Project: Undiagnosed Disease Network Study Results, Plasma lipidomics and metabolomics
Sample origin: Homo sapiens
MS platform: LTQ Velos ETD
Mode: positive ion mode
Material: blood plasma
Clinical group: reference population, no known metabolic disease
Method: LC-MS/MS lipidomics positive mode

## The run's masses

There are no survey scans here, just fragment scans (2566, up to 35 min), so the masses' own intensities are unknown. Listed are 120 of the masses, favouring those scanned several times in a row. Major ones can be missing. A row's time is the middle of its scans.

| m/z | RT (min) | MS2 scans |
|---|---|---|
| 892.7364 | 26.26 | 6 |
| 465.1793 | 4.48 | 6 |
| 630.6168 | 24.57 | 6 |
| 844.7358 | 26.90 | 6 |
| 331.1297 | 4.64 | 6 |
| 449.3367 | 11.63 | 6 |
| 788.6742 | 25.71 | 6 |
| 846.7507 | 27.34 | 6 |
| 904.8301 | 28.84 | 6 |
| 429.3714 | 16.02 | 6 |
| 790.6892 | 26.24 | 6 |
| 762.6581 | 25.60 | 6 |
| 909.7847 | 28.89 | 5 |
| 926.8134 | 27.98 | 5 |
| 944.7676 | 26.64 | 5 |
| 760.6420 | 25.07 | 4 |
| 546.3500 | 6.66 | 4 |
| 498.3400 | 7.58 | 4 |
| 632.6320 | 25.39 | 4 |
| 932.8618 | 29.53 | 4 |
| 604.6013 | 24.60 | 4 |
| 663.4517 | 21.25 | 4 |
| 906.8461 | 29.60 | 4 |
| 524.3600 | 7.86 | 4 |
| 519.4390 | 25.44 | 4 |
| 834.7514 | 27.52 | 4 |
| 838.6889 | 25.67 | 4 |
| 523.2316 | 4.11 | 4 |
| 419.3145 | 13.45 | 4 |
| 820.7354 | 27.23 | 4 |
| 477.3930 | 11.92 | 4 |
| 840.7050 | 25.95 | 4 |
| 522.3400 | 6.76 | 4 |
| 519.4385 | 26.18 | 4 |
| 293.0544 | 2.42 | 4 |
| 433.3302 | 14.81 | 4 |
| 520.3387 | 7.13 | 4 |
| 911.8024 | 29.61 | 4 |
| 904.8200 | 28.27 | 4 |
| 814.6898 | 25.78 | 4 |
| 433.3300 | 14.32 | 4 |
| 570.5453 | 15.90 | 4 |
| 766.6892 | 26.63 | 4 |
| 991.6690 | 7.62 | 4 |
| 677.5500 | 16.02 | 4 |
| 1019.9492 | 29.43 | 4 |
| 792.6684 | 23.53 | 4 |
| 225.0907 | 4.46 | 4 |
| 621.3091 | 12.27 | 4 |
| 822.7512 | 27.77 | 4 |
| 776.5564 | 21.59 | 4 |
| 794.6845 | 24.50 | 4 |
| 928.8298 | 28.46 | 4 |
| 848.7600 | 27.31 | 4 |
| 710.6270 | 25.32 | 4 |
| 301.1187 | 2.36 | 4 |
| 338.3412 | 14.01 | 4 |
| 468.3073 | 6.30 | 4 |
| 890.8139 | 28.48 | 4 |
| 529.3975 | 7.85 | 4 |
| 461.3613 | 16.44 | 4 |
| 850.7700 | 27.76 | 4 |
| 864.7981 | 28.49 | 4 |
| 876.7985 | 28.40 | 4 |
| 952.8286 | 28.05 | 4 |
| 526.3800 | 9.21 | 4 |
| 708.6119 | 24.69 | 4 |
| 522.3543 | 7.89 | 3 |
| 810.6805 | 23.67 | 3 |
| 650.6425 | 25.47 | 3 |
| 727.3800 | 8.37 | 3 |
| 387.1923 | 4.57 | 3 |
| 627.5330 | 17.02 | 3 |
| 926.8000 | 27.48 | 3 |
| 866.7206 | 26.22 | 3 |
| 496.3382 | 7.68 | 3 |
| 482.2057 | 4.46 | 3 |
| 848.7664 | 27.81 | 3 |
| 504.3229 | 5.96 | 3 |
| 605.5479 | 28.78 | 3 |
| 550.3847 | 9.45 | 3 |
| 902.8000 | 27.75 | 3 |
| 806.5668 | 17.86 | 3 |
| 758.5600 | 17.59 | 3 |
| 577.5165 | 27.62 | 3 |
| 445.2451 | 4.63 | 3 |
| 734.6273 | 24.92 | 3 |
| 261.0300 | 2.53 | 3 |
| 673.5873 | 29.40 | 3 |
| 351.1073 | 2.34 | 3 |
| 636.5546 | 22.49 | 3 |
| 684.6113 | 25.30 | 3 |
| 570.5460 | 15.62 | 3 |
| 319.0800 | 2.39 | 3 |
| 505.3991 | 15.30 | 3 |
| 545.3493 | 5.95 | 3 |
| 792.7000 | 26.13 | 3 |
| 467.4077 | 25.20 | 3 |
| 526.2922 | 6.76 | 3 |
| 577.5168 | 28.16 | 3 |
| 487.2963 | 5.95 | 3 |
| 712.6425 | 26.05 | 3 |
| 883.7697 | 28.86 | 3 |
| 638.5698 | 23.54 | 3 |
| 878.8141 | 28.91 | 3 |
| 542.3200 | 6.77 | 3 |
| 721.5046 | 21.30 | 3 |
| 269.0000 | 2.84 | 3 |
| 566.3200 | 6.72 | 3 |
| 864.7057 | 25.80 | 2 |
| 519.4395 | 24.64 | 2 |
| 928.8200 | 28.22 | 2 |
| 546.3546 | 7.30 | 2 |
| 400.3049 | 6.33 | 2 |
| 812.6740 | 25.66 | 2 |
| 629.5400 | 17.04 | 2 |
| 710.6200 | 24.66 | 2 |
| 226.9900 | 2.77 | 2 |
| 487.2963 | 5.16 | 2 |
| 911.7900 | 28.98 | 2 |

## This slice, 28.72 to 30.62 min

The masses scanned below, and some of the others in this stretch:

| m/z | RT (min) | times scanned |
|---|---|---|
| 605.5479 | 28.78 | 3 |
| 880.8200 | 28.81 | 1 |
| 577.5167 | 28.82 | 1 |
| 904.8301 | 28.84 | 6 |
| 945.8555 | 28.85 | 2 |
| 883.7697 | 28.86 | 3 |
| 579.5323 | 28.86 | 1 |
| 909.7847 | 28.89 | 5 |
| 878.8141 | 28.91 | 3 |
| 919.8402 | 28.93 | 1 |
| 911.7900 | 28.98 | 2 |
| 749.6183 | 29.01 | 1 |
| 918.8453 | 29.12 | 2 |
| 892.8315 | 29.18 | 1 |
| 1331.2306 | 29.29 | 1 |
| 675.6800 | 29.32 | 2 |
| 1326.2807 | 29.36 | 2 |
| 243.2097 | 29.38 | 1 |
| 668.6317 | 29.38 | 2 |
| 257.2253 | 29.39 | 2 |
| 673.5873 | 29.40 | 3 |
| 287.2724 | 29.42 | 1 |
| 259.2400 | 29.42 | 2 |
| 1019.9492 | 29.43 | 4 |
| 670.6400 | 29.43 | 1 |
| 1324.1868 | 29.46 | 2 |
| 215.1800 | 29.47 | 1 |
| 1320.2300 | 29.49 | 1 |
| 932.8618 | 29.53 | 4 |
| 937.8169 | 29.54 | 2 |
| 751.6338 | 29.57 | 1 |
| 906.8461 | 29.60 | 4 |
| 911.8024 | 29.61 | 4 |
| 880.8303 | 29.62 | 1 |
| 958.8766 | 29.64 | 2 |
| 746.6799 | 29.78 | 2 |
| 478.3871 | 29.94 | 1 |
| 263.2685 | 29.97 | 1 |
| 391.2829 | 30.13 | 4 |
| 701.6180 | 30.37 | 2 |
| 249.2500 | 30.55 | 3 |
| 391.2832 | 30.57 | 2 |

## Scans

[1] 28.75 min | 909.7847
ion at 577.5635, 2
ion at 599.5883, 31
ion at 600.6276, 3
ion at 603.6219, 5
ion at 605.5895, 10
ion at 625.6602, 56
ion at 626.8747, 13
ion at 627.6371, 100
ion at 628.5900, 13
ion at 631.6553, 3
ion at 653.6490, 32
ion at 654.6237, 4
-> Composition C57H106NaO6+; not identified further. A better scan would help confirm this.

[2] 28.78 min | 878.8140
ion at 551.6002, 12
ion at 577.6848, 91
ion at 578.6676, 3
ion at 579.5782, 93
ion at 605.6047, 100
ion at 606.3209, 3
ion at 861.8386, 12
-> Best ion formula, uncertain: C55H108NO6+.

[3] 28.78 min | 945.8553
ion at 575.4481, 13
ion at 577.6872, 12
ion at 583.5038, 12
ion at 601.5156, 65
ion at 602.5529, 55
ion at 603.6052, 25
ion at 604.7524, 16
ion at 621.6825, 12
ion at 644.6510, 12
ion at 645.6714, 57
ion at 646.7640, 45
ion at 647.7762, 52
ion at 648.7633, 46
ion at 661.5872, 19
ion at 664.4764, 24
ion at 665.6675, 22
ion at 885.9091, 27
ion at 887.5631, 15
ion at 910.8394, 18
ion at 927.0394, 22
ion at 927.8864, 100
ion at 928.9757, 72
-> Best ion formula, uncertain: C59H113N2O6+. This ion alone may not settle the call.

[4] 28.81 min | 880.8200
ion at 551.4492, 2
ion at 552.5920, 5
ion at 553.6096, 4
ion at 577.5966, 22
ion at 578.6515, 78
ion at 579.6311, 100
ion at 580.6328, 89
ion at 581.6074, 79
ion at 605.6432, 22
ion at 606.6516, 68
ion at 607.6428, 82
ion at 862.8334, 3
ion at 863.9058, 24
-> Best ion formula, uncertain: C55H108NO6+. The selected precursor is its M+2 isotope peak.

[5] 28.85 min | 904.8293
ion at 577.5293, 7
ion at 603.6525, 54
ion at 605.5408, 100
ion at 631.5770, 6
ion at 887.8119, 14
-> Best ion formula, uncertain: C57H110NO6+.

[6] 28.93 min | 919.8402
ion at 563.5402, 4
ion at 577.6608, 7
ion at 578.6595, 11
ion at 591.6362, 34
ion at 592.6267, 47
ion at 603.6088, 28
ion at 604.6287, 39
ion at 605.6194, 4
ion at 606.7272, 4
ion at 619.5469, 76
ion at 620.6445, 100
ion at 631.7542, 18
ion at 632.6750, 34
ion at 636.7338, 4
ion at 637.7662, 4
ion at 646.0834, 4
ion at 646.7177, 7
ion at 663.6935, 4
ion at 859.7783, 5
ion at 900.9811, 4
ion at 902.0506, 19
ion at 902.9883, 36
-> Best ion formula, uncertain: C57H111N2O6+. This ion alone may not settle the call.

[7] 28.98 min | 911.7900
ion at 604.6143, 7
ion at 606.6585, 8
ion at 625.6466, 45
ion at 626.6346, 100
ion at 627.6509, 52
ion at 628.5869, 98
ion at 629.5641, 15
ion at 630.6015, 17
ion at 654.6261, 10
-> Best ion formula, uncertain: C57H106NaO6+. The selected precursor is its M+2 isotope peak.

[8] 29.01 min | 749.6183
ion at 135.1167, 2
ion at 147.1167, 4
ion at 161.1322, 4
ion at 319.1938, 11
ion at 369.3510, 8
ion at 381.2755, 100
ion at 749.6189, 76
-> Probably CE 24:5, C51H82O2, as [M+Na]+.
Assigned peaks:
  749.6189: C51H82NaO2+ precursor
  381.2755: C24H38NaO2+
  369.3510: C27H45+
  161.1322: C12H17+

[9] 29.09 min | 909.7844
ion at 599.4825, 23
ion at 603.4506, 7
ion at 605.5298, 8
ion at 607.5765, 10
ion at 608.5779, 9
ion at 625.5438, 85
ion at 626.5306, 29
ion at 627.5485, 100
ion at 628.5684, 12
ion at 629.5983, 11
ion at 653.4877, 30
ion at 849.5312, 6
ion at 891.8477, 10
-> Composition C57H106NaO6+; not identified further. A better scan would help confirm this.

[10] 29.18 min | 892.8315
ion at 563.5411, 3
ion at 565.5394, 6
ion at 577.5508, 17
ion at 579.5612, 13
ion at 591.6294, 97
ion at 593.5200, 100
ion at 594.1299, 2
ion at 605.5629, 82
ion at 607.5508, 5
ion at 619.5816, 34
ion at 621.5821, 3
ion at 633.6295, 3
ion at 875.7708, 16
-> Composition C56H110NO6+; not identified further.

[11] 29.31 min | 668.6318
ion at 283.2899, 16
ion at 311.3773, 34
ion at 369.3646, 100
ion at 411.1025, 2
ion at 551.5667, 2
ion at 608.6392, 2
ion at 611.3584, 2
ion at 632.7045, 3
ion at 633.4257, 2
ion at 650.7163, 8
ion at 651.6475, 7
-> Composition C45H82NO2+; not identified further. A better scan would help confirm this. Some main peaks are unassigned, so the spectrum may be mixed.

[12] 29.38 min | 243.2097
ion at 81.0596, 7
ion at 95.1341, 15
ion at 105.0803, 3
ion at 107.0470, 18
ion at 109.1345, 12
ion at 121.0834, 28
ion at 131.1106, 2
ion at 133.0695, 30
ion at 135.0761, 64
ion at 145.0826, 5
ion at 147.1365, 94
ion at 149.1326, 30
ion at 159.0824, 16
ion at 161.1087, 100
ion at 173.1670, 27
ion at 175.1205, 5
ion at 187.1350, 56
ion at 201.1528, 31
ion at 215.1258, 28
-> Composition C18H27+; not identified further. A better scan would help confirm this. Some main peaks are unassigned, so the spectrum may be mixed.

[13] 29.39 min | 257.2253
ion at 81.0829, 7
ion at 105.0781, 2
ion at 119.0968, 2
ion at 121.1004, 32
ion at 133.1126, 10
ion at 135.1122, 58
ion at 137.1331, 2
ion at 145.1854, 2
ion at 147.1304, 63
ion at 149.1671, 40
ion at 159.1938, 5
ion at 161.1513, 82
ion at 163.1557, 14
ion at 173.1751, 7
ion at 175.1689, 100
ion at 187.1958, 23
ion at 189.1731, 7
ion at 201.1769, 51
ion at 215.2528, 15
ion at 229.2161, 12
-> Composition C19H29+; not identified further. A better scan would help confirm this. Some main peaks are unassigned, so the spectrum may be mixed.

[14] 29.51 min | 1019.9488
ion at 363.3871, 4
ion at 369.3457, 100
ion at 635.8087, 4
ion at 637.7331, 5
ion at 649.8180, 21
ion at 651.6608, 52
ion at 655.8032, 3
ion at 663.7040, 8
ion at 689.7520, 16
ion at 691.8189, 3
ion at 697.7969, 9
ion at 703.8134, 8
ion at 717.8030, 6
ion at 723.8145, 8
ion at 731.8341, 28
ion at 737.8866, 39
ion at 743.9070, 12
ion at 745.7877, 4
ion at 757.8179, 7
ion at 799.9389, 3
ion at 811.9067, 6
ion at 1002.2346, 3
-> Best ion formula, uncertain: C72H123O2+. A better scan would help confirm this.

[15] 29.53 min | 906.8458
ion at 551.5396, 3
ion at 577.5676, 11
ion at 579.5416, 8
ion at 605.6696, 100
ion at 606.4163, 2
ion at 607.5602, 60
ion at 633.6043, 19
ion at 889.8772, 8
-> Best ion formula, uncertain: C57H112NO6+. A better scan would help confirm this.

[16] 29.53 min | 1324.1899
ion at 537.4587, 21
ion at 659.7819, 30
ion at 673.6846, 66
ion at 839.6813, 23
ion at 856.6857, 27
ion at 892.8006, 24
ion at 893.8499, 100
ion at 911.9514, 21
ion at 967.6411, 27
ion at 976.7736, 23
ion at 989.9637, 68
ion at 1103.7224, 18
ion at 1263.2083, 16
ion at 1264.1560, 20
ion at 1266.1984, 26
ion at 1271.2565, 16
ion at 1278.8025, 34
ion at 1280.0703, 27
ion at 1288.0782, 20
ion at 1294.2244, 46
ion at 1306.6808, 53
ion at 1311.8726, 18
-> Best ion formula, uncertain: C90H156NaO4+. This ion alone may not settle the call.

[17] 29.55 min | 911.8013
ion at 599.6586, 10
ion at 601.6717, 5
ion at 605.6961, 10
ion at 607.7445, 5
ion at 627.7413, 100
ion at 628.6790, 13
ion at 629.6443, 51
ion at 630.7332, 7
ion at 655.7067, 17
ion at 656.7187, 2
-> Composition C57H108NaO6+; not identified further. A better scan would help confirm this.

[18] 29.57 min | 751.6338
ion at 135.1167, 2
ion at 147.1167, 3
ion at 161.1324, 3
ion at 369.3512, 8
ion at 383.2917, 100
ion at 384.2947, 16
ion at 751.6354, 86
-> Best ion formula, uncertain: C51H84NaO2+.
Assigned peaks:
  751.6354: C51H84NaO2+ precursor
  383.2917: C24H40NaO2+
  369.3512: C27H45+

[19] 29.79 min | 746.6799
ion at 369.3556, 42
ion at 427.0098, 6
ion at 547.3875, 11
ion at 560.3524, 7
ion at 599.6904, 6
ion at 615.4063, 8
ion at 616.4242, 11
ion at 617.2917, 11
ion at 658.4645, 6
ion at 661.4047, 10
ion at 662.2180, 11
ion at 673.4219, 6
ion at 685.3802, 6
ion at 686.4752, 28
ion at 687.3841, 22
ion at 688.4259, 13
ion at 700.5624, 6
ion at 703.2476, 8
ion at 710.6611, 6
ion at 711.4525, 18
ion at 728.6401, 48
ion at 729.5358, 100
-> Best ion formula, uncertain: C51H88NO2+.

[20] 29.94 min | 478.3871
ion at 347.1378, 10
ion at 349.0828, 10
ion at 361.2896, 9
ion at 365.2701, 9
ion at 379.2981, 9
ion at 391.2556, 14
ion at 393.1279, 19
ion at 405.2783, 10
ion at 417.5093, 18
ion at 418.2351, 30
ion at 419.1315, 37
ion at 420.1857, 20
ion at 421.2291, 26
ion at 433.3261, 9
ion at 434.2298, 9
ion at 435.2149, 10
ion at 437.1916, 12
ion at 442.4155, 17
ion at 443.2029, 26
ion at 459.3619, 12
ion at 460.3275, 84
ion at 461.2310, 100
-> Best ion formula, uncertain: C29H52NO4+.

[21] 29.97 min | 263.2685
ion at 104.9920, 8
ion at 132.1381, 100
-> Best ion formula, uncertain: C14H35N2O2+.
Assigned peaks:
  132.1381: C7H18NO+ loss of C7H17NO

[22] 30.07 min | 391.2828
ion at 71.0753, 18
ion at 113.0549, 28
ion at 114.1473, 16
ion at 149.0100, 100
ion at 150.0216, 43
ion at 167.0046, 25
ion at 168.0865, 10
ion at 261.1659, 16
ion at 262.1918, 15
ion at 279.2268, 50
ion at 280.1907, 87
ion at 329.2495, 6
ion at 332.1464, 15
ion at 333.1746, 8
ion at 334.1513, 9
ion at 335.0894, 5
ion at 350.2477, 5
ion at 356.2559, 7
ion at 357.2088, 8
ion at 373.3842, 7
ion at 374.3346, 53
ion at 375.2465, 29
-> Best ion formula, uncertain: C24H39O4+. A better scan would help confirm this. Some main peaks are unassigned, so the spectrum may be mixed.

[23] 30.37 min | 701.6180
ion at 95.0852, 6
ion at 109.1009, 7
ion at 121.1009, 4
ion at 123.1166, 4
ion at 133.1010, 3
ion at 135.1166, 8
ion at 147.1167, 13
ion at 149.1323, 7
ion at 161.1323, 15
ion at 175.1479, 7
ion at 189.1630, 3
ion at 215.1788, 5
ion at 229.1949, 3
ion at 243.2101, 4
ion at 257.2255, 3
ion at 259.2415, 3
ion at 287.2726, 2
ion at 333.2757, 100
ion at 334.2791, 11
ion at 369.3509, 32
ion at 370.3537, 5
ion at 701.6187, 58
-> A weak lead: CE 20:1, C47H82O2, [M+Na]+.
Assigned peaks:
  701.6187: C47H82NaO2+ precursor
  369.3509: C27H45+
  333.2757: C20H38NaO2+
  243.2101: C18H27+
  215.1788: C16H23+
  175.1479: C13H19+
  161.1323: C12H17+
  149.1323: C11H17+
  147.1167: C11H15+
  135.1166: C10H15+
  109.1009: C8H13+
  95.0852: C7H11+

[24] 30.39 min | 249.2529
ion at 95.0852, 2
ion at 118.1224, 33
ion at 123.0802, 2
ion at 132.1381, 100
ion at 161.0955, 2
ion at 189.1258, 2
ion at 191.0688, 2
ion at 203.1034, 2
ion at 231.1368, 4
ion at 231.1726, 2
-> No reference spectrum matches. No confident formula. Small ions: 132.1381 C7H18NO+, 118.1224 C6H16NO+.

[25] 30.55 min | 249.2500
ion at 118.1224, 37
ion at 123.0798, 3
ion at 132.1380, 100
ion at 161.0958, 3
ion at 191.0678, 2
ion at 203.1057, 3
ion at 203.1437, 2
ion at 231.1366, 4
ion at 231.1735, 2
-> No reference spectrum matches. No confident formula.

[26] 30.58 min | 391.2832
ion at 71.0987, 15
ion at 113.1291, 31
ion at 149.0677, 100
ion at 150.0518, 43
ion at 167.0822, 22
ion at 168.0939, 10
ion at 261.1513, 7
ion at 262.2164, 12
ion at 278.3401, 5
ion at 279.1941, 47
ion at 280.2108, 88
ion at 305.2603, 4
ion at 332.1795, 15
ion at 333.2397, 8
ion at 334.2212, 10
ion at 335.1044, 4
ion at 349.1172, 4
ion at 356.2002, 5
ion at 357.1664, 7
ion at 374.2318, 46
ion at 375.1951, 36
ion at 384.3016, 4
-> Best ion formula, uncertain: C24H39O4+. Some main peaks are unassigned, so the spectrum may be mixed.

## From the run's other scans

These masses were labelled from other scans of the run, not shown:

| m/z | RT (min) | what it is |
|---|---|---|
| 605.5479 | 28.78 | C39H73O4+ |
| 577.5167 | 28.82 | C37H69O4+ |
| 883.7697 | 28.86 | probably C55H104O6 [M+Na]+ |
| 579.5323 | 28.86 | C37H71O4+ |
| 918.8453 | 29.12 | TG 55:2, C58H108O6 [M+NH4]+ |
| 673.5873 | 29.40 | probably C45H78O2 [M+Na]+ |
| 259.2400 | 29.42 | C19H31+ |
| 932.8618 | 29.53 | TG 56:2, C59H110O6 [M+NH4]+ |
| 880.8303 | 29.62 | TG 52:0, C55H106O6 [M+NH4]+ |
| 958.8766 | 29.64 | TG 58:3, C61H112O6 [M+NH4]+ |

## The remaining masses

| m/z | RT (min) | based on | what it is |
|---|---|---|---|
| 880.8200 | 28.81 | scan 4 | perhaps an isotope peak of C55H108NO6+ |
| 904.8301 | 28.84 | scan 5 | tentatively C57H110NO6+ |
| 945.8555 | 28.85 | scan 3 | tentatively C59H113N2O6+ |
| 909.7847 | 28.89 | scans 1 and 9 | probably C57H106NaO6+ |
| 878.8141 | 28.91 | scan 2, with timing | probably [M+NH4]+ of the molecule that gives 883.7697 (C55H104O6) |
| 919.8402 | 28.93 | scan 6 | tentatively C57H111N2O6+ |
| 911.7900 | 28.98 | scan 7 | perhaps an isotope peak of C57H106NaO6+ |
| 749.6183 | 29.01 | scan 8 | likely CE 24:5, C51H82O2 [M+Na]+ |
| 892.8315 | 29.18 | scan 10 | probably C56H110NO6+ |
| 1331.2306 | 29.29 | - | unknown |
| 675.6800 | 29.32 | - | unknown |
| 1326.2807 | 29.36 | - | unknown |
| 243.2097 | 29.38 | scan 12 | probably C18H27+ (the spectrum may be mixed) |
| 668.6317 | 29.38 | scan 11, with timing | probably [M+NH4]+ of the molecule that gives 673.5873 (C45H78O2) |
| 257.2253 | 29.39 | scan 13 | probably C19H29+ (the spectrum may be mixed) |
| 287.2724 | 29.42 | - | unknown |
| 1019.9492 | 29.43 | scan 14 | tentatively C72H123O2+ |
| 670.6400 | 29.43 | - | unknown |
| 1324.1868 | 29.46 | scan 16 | tentatively C90H156NaO4+ |
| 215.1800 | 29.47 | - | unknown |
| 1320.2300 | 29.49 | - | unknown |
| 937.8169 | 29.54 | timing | probably [M+Na]+ of the molecule that gives 932.8618 (TG 56:2) |
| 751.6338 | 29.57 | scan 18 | tentatively C51H84NaO2+ |
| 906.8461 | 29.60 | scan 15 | tentatively C57H112NO6+ |
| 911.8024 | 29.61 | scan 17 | probably C57H108NaO6+ |
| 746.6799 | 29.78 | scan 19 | tentatively C51H88NO2+ |
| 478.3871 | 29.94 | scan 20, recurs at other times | tentatively C29H52NO4+ (perhaps background, or a peak's tail) |
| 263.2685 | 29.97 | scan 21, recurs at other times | tentatively C14H35N2O2+ (perhaps background, or a peak's tail) |
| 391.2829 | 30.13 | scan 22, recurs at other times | tentatively C24H39O4+ (the spectrum may be mixed) (perhaps background, or a peak's tail) |
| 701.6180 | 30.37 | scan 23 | tentatively CE 20:1, C47H82O2 [M+Na]+ |
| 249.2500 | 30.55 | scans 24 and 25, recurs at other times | unknown (perhaps background, or a peak's tail) |
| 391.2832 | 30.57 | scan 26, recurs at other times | tentatively C24H39O4+ (the spectrum may be mixed) (perhaps background, or a peak's tail) |

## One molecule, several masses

- At 28.86 min, 2 masses probably come from one molecule, C55H104O6: 883.7697 [M+Na]+ and 878.8141 [M+NH4]+.
- At 29.40 min, 2 masses probably come from one molecule, C45H78O2: 673.5873 [M+Na]+ and 668.6317 [M+NH4]+.
- At 29.53 min, 2 masses probably come from one molecule, TG 56:2 (C59H110O6): 932.8618 [M+NH4]+ and 937.8169 [M+Na]+.